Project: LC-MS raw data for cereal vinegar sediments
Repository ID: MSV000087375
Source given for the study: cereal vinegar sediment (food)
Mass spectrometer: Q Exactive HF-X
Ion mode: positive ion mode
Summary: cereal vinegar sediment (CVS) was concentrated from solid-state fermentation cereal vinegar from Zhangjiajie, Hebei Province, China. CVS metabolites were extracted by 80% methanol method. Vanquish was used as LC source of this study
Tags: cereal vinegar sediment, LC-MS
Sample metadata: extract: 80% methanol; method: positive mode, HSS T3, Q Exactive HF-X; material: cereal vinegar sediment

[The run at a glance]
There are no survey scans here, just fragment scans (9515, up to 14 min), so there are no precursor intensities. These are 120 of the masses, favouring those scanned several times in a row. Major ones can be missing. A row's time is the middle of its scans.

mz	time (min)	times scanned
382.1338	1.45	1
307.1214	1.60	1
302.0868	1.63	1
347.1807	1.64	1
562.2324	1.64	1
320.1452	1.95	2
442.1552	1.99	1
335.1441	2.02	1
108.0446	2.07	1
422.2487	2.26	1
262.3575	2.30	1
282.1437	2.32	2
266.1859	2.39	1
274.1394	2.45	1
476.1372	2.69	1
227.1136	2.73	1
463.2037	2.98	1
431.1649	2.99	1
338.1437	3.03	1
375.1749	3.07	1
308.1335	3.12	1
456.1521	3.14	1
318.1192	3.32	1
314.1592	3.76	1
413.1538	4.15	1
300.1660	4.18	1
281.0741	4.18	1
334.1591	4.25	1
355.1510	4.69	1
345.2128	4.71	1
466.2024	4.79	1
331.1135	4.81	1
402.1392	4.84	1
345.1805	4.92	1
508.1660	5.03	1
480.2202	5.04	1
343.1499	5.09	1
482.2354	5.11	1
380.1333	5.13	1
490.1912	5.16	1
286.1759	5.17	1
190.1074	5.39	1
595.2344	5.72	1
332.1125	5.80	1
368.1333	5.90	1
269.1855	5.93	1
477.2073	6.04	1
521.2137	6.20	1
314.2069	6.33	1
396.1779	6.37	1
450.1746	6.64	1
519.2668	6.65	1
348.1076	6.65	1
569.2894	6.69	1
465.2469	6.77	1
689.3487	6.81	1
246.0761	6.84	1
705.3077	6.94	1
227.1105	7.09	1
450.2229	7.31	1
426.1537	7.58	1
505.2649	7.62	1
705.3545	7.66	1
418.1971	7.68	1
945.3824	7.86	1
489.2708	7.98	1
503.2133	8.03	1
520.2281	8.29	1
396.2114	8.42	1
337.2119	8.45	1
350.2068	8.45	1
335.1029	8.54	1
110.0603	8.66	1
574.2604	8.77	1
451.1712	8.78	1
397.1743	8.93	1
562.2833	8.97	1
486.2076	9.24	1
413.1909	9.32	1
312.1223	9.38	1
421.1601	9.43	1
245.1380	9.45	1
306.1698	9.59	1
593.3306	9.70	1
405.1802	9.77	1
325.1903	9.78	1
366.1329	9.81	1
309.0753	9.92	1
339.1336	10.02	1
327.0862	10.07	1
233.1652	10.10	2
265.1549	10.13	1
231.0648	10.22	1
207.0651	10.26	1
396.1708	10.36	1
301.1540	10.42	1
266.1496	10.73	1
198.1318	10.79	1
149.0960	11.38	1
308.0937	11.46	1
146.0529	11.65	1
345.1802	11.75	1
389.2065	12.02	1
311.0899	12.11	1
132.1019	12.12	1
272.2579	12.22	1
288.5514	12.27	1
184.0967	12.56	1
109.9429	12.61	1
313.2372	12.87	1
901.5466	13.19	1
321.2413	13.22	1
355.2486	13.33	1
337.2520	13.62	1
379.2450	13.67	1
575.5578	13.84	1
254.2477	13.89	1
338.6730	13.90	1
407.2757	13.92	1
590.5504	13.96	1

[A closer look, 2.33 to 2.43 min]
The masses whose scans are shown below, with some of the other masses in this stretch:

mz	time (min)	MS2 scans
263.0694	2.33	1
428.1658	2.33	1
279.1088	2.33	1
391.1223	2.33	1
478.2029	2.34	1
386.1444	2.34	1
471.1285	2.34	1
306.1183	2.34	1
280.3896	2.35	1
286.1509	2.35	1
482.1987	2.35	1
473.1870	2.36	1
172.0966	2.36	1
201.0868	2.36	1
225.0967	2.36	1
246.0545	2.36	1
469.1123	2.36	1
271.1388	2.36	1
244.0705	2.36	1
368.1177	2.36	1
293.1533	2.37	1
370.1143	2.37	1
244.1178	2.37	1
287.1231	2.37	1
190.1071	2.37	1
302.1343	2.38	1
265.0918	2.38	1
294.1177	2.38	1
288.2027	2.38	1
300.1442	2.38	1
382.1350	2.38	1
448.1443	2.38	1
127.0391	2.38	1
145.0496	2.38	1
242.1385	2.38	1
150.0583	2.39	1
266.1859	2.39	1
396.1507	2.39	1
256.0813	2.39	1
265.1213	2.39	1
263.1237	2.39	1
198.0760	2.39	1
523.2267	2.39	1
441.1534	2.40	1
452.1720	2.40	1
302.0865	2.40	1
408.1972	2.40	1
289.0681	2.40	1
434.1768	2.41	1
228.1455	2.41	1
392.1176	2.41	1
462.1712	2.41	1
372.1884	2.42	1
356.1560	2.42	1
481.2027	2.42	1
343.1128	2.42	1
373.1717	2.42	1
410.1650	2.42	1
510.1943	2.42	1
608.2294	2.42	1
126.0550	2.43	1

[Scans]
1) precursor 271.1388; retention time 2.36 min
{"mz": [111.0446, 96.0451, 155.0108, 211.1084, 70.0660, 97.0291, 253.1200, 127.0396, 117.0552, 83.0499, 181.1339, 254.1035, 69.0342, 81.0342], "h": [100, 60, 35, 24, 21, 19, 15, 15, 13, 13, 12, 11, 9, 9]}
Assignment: Low-mass fragments fit 127.0396 C6H7O3+, 117.0552 C5H9O3+, 111.0446 C6H7O2+, 97.0291 C5H5O2+, 96.0451 C5H6NO+, 83.0499 C5H7O+, 81.0342 C5H5O+, 70.0660 C4H8N+, 69.0342 C4H5O+. No confident formula. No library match.

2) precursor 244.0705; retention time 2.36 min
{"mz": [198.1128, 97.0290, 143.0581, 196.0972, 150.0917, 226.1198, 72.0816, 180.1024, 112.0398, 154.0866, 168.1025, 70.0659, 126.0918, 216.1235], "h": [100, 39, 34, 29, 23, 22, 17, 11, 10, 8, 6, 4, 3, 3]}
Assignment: Low-mass fragments fit 112.0398 C5H6NO2+, 97.0290 C5H5O2+. No confident formula. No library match.

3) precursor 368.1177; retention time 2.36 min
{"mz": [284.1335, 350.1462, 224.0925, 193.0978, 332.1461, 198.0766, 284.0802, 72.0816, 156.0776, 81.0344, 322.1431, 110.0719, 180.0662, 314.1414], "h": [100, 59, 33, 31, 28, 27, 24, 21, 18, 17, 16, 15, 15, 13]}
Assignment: Low-mass fragments fit 156.0776 C6H10N3O2+, 110.0719 C5H8N3+, 81.0344 C5H5O+, 72.0816 C4H10N+. No confident formula. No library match.

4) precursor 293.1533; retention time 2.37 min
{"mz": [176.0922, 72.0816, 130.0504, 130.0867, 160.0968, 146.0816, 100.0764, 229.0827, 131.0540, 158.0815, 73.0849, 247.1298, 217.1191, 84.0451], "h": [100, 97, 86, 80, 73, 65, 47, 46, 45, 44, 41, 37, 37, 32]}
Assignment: Low-mass fragments fit 158.0815 C7H12NO3+, 146.0816 C6H12NO3+, 130.0867 C6H12NO2+, 130.0504 C5H8NO3+, 100.0764 C5H10NO+, 84.0451 C4H6NO+, 72.0816 C4H10N+. Formula candidates: C12H25N2O4S+, score 0.09. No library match.

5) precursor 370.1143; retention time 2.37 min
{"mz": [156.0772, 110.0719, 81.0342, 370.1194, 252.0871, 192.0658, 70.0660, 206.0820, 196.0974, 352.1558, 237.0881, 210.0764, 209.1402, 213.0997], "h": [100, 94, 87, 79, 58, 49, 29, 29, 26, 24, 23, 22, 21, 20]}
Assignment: Formula candidates: C17H16N5O5+, score 0.58. Top candidate: [M+H]+ of C17H15N5O5. Assuming C17H16N5O5+: fragments: 237.0881 C11H13N2O4+, 210.0764 C10H12NO4+, 206.0820 C11H12NO3+, 192.0658 C10H10NO3+, 156.0772 C6H10N3O2+, 110.0719 C5H8N3+, 81.0342 C5H5O+, 70.0660 C4H8N+. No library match.

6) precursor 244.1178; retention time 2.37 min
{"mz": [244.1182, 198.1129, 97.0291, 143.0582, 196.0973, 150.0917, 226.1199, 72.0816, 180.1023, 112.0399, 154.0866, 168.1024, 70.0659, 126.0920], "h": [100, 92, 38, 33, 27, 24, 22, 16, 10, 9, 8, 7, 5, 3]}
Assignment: Ion formula C11H18NO5+; adduct and structure open. Class: Carboxylic acids and derivatives.
Fragment ions:
- 70.0659 C4H8N+ (C7H10O5 lost)
- 72.0816 C4H10N+ (C7H8O5 lost)
- 97.0291 C5H5O2+ (C6H13NO3 lost)
- 112.0399 C5H6NO2+ (C6H12O3 lost)
- 150.0917 C9H12NO+ (C2H6O4 lost)
- 154.0866 C8H12NO2+ (C3H6O3 lost)
- 168.1024 C9H14NO2+ (C2H4O3 lost)
- 180.1023 C10H14NO2+ (CH2O2 + H2O lost)
- 196.0973 C10H14NO3+ (CH4O2 lost)
- 198.1129 C10H16NO3+ (CH2O2 lost)
- 244.1182 precursor

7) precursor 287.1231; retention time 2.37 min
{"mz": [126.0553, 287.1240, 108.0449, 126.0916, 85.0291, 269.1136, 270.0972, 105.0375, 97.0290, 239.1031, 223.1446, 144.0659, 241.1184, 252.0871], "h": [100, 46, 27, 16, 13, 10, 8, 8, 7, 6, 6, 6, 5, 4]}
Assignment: Ion formula C12H19N2O6+; adduct and structure open.
Fragment ions:
- 85.0291 C4H5O2+
- 97.0290 C5H5O2+ (C7H14N2O4 lost)
- 108.0449 C6H6NO+ (C6H13NO5 lost)
- 126.0553 C6H8NO2+ (C6H11NO4 lost)
- 126.0916 C7H12NO+ (C5H7NO5 lost)
- 144.0659 C6H10NO3+ (C6H9NO3 lost)
- 239.1031 C11H15N2O4+ (CH4O2 lost)
- 241.1184 C11H17N2O4+ (CH2O2 lost)
- 252.0871 C12H14NO5+ (H2O + NH3 lost)
- 269.1136 C12H17N2O5+ (H2O lost)
- 287.1240 precursor

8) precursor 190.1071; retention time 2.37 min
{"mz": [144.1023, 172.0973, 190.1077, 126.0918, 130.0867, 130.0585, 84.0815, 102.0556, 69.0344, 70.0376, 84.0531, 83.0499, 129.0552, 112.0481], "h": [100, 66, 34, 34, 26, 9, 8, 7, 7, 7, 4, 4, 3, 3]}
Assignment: Ion formula C8H16NO4+; adduct and structure open.
Fragment ions:
- 69.0344 C4H5O+ (C4H11NO3 lost)
- 84.0815 C5H10N+ (C3H6O4 lost)
- 102.0556 C4H8NO2+ (C4H8O2 lost)
- 126.0918 C7H12NO+ (CH2O2 + H2O lost)
- 130.0867 C6H12NO2+ (C2H4O2 lost)
- 144.1023 C7H14NO2+ (CH2O2 lost)
- 172.0973 C8H14NO3+ (H2O lost)
- 190.1077 precursor

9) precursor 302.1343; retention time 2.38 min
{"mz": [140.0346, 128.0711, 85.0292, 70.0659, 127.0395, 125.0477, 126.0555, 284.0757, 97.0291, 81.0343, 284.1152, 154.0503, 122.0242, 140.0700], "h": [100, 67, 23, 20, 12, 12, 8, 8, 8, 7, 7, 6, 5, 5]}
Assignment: Ion formula C12H20N3O6+; adduct and structure open.
Fragment ions:
- 70.0659 C4H8N+
- 81.0343 C5H5O+
- 85.0292 C4H5O2+
- 97.0291 C5H5O2+
- 122.0242 C6H4NO2+ (C6H16N2O4 lost)
- 125.0477 C6H7NO2+•
- 126.0555 C6H8NO2+ (C6H12N2O4 lost)
- 127.0395 C6H7O3+ (C6H13N3O3 lost)
- 128.0711 C6H10NO2+ (C6H10N2O4 lost)
- 140.0346 C6H6NO3+ (C6H14N2O3 lost)
- 154.0503 C7H8NO3+ (C5H12N2O3 lost)

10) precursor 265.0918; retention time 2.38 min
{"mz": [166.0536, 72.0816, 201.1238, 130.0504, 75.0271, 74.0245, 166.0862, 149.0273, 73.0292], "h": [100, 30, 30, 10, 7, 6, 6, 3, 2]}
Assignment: Low-mass fragments fit 130.0504 C5H8NO3+, 74.0245 C2H4NO2+, 72.0816 C4H10N+. No confident formula. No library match.

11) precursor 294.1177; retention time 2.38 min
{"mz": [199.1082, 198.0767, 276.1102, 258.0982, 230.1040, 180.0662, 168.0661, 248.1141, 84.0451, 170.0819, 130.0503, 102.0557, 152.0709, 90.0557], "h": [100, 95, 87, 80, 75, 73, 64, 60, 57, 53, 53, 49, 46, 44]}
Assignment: Ion C11H20NO8+, likely [M+H]+ of C11H19NO8; structure open.
Fragment ions:
- 84.0451 C4H6NO+
- 90.0557 C3H8NO2+
- 102.0557 C4H8NO2+ (C7H12O6 lost)
- 130.0503 C5H8NO3+ (C6H12O5 lost)
- 152.0709 C8H10NO2+
- 168.0661 C8H10NO3+
- 170.0819 C8H12NO3+ (C3H8O5 lost)
- 180.0662 C9H10NO3+
- 198.0767 C9H12NO4+
- 230.1040 C10H16NO5+ (CH2O2 + H2O lost)
- 248.1141 C10H18NO6+ (CH2O2 lost)
- 258.0982 C11H16NO6+ (2 H2O lost)

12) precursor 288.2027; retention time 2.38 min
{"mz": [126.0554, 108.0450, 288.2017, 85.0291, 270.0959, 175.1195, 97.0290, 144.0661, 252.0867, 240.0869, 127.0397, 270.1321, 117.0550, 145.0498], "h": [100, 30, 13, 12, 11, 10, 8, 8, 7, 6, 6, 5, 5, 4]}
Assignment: Low-mass fragments fit 85.0291 C4H5O2+. No confident formula. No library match.

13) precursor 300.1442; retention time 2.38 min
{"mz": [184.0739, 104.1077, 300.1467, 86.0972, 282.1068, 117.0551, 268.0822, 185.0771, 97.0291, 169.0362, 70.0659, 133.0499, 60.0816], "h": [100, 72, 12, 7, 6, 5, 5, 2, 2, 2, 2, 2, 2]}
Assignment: Formula C14H21NO6 ([M+H]+), rings plus double bonds: 5. No structure assigned.
Fragment ions:
- 86.0972 C5H12N+
- 104.1077 C5H14NO+ (C9H8O5 lost)
- 117.0551 C5H9O3+ (C9H13NO3 lost)
- 300.1467 precursor

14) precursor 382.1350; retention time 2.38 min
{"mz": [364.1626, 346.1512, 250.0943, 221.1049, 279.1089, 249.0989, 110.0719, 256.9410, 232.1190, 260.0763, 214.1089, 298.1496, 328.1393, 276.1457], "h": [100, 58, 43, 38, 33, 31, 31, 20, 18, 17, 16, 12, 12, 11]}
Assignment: Losses from the precursor: C5H8O4 to 250.0943. Low-mass fragments fit 110.0719 C5H8N3+. No confident formula. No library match.

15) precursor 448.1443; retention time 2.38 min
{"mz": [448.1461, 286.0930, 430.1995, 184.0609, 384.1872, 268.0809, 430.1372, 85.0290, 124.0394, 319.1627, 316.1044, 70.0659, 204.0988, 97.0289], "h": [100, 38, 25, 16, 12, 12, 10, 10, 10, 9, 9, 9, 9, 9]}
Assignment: Ion C18H26NO12+, likely [M+H]+ of C18H25NO12; structure open.
Fragment ions:
- 70.0659 C4H8N+
- 85.0290 C4H5O2+
- 97.0289 C5H5O2+
- 124.0394 C6H6NO2+
- 184.0609 C8H10NO4+
- 286.0930 C12H16NO7+ (C6H10O5 lost)
- 316.1044 C13H18NO8+ (C5H8O4 lost)
- 430.1372 C18H24NO11+ (H2O lost)
- 448.1461 precursor

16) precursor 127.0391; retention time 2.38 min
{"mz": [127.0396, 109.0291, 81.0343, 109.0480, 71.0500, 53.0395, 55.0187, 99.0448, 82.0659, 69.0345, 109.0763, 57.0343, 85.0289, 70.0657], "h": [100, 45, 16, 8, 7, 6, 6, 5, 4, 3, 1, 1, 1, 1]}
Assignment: Ion formula C6H7O3+; adduct and structure open. Possibly formed in the source.
Fragment ions:
- 53.0395 C4H5+ (C2H2O3 lost)
- 55.0187 C3H3O+ (C3H4O2 lost)
- 69.0345 C4H5O+ (C2H2O2 lost)
- 71.0500 C4H7O+ (C2O2 lost)
- 81.0343 C5H5O+ (CH2O2 lost)
- 99.0448 C5H7O2+ (CO lost)
- 109.0291 C6H5O2+ (H2O lost)
- 127.0396 precursor

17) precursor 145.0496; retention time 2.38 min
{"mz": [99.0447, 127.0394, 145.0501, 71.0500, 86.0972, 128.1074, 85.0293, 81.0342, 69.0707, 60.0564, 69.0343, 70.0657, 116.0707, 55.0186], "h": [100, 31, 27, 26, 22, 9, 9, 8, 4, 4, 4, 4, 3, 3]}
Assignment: Precursor ion composition C6H9O4+; no structure assigned.
Fragment ions:
- 69.0343 C4H5O+ (C2H4O3 lost)
- 71.0500 C4H7O+ (C2H2O3 lost)
- 81.0342 C5H5O+ (CH2O2 + H2O lost)
- 85.0293 C4H5O2+ (C2H4O2 lost)
- 99.0447 C5H7O2+ (CH2O2 lost)
- 127.0394 C6H7O3+ (H2O lost)
- 145.0501 precursor

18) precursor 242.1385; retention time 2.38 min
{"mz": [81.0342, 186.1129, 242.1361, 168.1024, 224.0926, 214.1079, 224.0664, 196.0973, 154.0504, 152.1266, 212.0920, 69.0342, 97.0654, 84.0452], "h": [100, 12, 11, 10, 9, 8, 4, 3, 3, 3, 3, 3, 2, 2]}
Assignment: Ion formula C12H20NO4+; adduct and structure open.
Fragment ions:
- 81.0342 C5H5O+ (C7H15NO3 lost)
- 168.1024 C9H14NO2+ (C3H6O2 lost)
- 186.1129 C9H16NO3+ (C3H4O lost)
- 214.1079 C10H16NO4+ (C2H4 lost)

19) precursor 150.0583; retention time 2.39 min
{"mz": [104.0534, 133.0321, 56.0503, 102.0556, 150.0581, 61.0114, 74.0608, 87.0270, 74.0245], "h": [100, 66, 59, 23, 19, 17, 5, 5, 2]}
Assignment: Putatively Methionine (C5H11NO2S, [M+H]+): CSCCC(N)C(=O)O.
Fragment ions:
- 56.0503 C3H6N+ (C2H6O2S lost)
- 61.0114 C2H5S+ (C3H7NO2 lost)
- 74.0245 C2H4NO2+ (C3H8S lost)
- 74.0608 C3H8NO+ (C2H4OS lost)
- 87.0270 C4H7S+ (CH5NO2 lost)
- 102.0556 C4H8NO2+ (CH4S lost)
- 104.0534 C4H10NS+ (CH2O2 lost)
- 133.0321 C5H9O2S+ (NH3 lost)
- 150.0581 precursor

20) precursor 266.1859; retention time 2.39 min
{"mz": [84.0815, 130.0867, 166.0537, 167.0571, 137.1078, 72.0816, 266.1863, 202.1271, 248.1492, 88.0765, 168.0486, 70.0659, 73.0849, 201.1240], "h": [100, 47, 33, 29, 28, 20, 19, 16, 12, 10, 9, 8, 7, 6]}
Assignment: Low-mass fragments fit 137.1078 C8H13N2+, 130.0867 C6H12NO2+, 88.0765 C4H10NO+, 84.0815 C5H10N+, 72.0816 C4H10N+, 70.0659 C4H8N+. No confident formula. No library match.

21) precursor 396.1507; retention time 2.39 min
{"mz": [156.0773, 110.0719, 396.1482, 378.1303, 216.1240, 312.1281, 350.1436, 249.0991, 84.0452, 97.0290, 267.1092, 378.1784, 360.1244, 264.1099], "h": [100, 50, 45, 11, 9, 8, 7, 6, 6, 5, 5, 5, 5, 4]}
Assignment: Low-mass fragments fit 156.0773 C6H10N3O2+, 110.0719 C5H8N3+, 97.0290 C5H5O2+, 84.0452 C4H6NO+. Formula candidates: C16H22N5O7+, score 0.19. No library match.

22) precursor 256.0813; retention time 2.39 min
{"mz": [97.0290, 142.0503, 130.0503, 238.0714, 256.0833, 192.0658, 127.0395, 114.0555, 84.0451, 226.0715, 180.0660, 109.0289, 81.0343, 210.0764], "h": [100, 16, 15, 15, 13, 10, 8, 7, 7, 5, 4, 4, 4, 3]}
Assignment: Ion formula C11H14NO6+; adduct and structure open. Class: Carboxylic acids and derivatives.
Fragment ions:
- 84.0451 C4H6NO+ (C7H8O5 lost)
- 97.0290 C5H5O2+ (C6H9NO4 lost)
- 109.0289 C6H5O2+ (C5H9NO4 lost)
- 114.0555 C5H8NO2+ (C6H6O4 lost)
- 127.0395 C6H7O3+ (C5H7NO3 lost)
- 130.0503 C5H8NO3+ (C6H6O3 lost)
- 142.0503 C6H8NO3+ (C5H6O3 lost)
- 180.0660 C9H10NO3+ (C2H4O3 lost)
- 192.0658 C10H10NO3+ (CH2O2 + H2O lost)
- 226.0715 C10H12NO5+ (CH2O lost)
- 238.0714 C11H12NO5+ (H2O lost)
- 256.0833 precursor

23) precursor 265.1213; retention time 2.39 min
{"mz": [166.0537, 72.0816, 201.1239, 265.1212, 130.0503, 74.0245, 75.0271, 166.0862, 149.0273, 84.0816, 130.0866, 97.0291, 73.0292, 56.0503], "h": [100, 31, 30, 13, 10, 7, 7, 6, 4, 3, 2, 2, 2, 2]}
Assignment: [M+H]+ of C10H20N2O4S; a weak lead is CC(C)C(N)C(=O)NC(CC[S+](C)[O-])C(=O)O or something close to it. Class: Carboxylic acids and derivatives.
Fragment ions:
- 72.0816 C4H10N+ (C6H11NO4S lost)
- 74.0245 C2H4NO2+ (C8H17NO2S lost)
- 75.0271 C3H7S+ (C7H14N2O4 lost)
- 130.0503 C5H8NO3+ (C5H13NOS lost)
- 166.0537 C5H12NO3S+ (C5H9NO lost)
- 166.0862 C9H12NO2+
- 201.1239 C9H17N2O3+ (CH4OS lost)
- 265.1212 precursor
Structure candidates for C10H20N2O4S [M+H]+, most likely first:
- 0.32 CC(C)C(N)C(=O)NC(CC[S+](C)[O-])C(=O)O
- 0.68 something else

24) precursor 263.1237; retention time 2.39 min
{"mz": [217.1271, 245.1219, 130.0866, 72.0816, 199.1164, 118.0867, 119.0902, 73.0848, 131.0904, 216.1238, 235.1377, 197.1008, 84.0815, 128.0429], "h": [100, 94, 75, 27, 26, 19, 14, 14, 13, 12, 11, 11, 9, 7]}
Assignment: Low-mass fragments fit 130.0866 C6H12NO2+, 118.0867 C5H12NO2+, 84.0815 C5H10N+, 72.0816 C4H10N+. No confident formula. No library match.

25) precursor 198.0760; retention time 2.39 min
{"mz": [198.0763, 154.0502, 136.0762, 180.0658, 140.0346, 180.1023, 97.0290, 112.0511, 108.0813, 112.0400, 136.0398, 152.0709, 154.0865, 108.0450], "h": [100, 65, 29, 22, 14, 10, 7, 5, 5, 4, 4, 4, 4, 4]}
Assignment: Ion formula C9H12NO4+; adduct and structure open.
Fragment ions:
- 97.0290 C5H5O2+ (C4H7NO2 lost)
- 108.0450 C6H6NO+ (C3H6O3 lost)
- 108.0813 C7H10N+ (C2H2O4 lost)
- 112.0400 C5H6NO2+ (C4H6O2 lost)
- 136.0398 C7H6NO2+ (C2H6O2 lost)
- 136.0762 C8H10NO+ (CH2O3 lost)
- 140.0346 C6H6NO3+ (C3H6O lost)
- 152.0709 C8H10NO2+ (CH2O2 lost)
- 154.0502 C7H8NO3+ (C2H4O lost)
- 154.0865 C8H12NO2+ (CO2 lost)
- 180.0658 C9H10NO3+ (H2O lost)
- 198.0763 precursor

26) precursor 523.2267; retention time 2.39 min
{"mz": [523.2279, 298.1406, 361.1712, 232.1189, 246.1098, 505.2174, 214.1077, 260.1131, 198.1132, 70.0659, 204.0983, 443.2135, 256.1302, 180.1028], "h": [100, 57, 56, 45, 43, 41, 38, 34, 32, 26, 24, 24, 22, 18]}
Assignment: Low-mass fragments fit 70.0659 C4H8N+. No confident formula. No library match.

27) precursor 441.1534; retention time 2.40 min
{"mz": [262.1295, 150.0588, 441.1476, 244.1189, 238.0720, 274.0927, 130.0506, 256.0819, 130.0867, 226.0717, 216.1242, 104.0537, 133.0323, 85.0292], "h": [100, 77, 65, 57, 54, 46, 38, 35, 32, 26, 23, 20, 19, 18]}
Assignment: Low-mass fragments fit 130.0867 C6H12NO2+, 130.0506 C5H8NO3+, 85.0292 C4H5O2+. Formula candidates: C16H29N2O10S+, score 0.12. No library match.

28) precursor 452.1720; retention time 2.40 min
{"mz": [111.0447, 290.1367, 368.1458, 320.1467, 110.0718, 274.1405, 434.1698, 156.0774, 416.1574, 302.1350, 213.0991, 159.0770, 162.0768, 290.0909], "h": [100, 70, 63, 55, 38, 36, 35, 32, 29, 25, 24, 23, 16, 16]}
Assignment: Low-mass fragments fit 162.0768 C6H12NO4+, 159.0770 C6H11N2O3+, 156.0774 C6H10N3O2+, 111.0447 C6H7O2+, 110.0718 C5H8N3+. No confident formula. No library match.

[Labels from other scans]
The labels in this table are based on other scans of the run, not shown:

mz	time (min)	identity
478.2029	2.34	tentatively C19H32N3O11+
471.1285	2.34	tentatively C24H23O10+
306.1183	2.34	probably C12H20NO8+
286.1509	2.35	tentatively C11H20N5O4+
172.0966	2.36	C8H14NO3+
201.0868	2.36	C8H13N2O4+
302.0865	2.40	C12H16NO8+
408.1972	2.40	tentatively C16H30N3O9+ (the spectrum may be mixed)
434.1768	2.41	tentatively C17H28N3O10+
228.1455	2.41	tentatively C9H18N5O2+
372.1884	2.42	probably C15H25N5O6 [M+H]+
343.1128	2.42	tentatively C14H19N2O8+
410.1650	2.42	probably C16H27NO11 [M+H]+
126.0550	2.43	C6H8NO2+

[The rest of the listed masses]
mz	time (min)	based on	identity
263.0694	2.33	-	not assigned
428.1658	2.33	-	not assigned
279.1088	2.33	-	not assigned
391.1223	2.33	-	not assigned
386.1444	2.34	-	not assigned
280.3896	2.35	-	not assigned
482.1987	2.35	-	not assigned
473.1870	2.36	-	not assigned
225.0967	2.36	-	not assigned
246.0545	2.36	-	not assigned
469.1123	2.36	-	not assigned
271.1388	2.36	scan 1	not assigned
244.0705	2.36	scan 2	not assigned
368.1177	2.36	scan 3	not assigned
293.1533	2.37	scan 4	not assigned
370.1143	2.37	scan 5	not assigned
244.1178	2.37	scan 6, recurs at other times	C11H18NO5+ (perhaps background, or a peak's tail)
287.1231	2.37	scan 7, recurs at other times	C12H19N2O6+ (perhaps background, or a peak's tail)
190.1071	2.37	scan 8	C8H16NO4+
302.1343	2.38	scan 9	C12H20N3O6+
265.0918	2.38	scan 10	not assigned
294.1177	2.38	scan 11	probably C11H19NO8 [M+H]+
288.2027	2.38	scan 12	not assigned
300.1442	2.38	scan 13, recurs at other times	probably C14H21NO6 [M+H]+ (perhaps background, or a peak's tail)
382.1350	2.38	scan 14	not assigned
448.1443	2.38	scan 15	probably C18H25NO12 [M+H]+
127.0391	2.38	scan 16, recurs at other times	C6H7O3+ (perhaps background, or a peak's tail)
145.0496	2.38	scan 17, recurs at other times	C6H9O4+ (perhaps background, or a peak's tail)
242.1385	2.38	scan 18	C12H20NO4+
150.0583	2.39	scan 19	putatively Methionine, C5H11NO2S [M+H]+
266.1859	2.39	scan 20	not assigned
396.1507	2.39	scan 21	not assigned
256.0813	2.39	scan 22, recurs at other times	C11H14NO6+ (perhaps background, or a peak's tail)
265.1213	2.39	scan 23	tentatively CC(C)C(N)C(=O)NC(CC[S+](C)[O-])C(=O)O or an isomer, C10H20N2O4S [M+H]+
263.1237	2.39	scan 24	not assigned
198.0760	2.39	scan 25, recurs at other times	C9H12NO4+ (perhaps background, or a peak's tail)
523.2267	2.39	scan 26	not assigned
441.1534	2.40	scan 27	not assigned
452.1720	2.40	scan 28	not assigned
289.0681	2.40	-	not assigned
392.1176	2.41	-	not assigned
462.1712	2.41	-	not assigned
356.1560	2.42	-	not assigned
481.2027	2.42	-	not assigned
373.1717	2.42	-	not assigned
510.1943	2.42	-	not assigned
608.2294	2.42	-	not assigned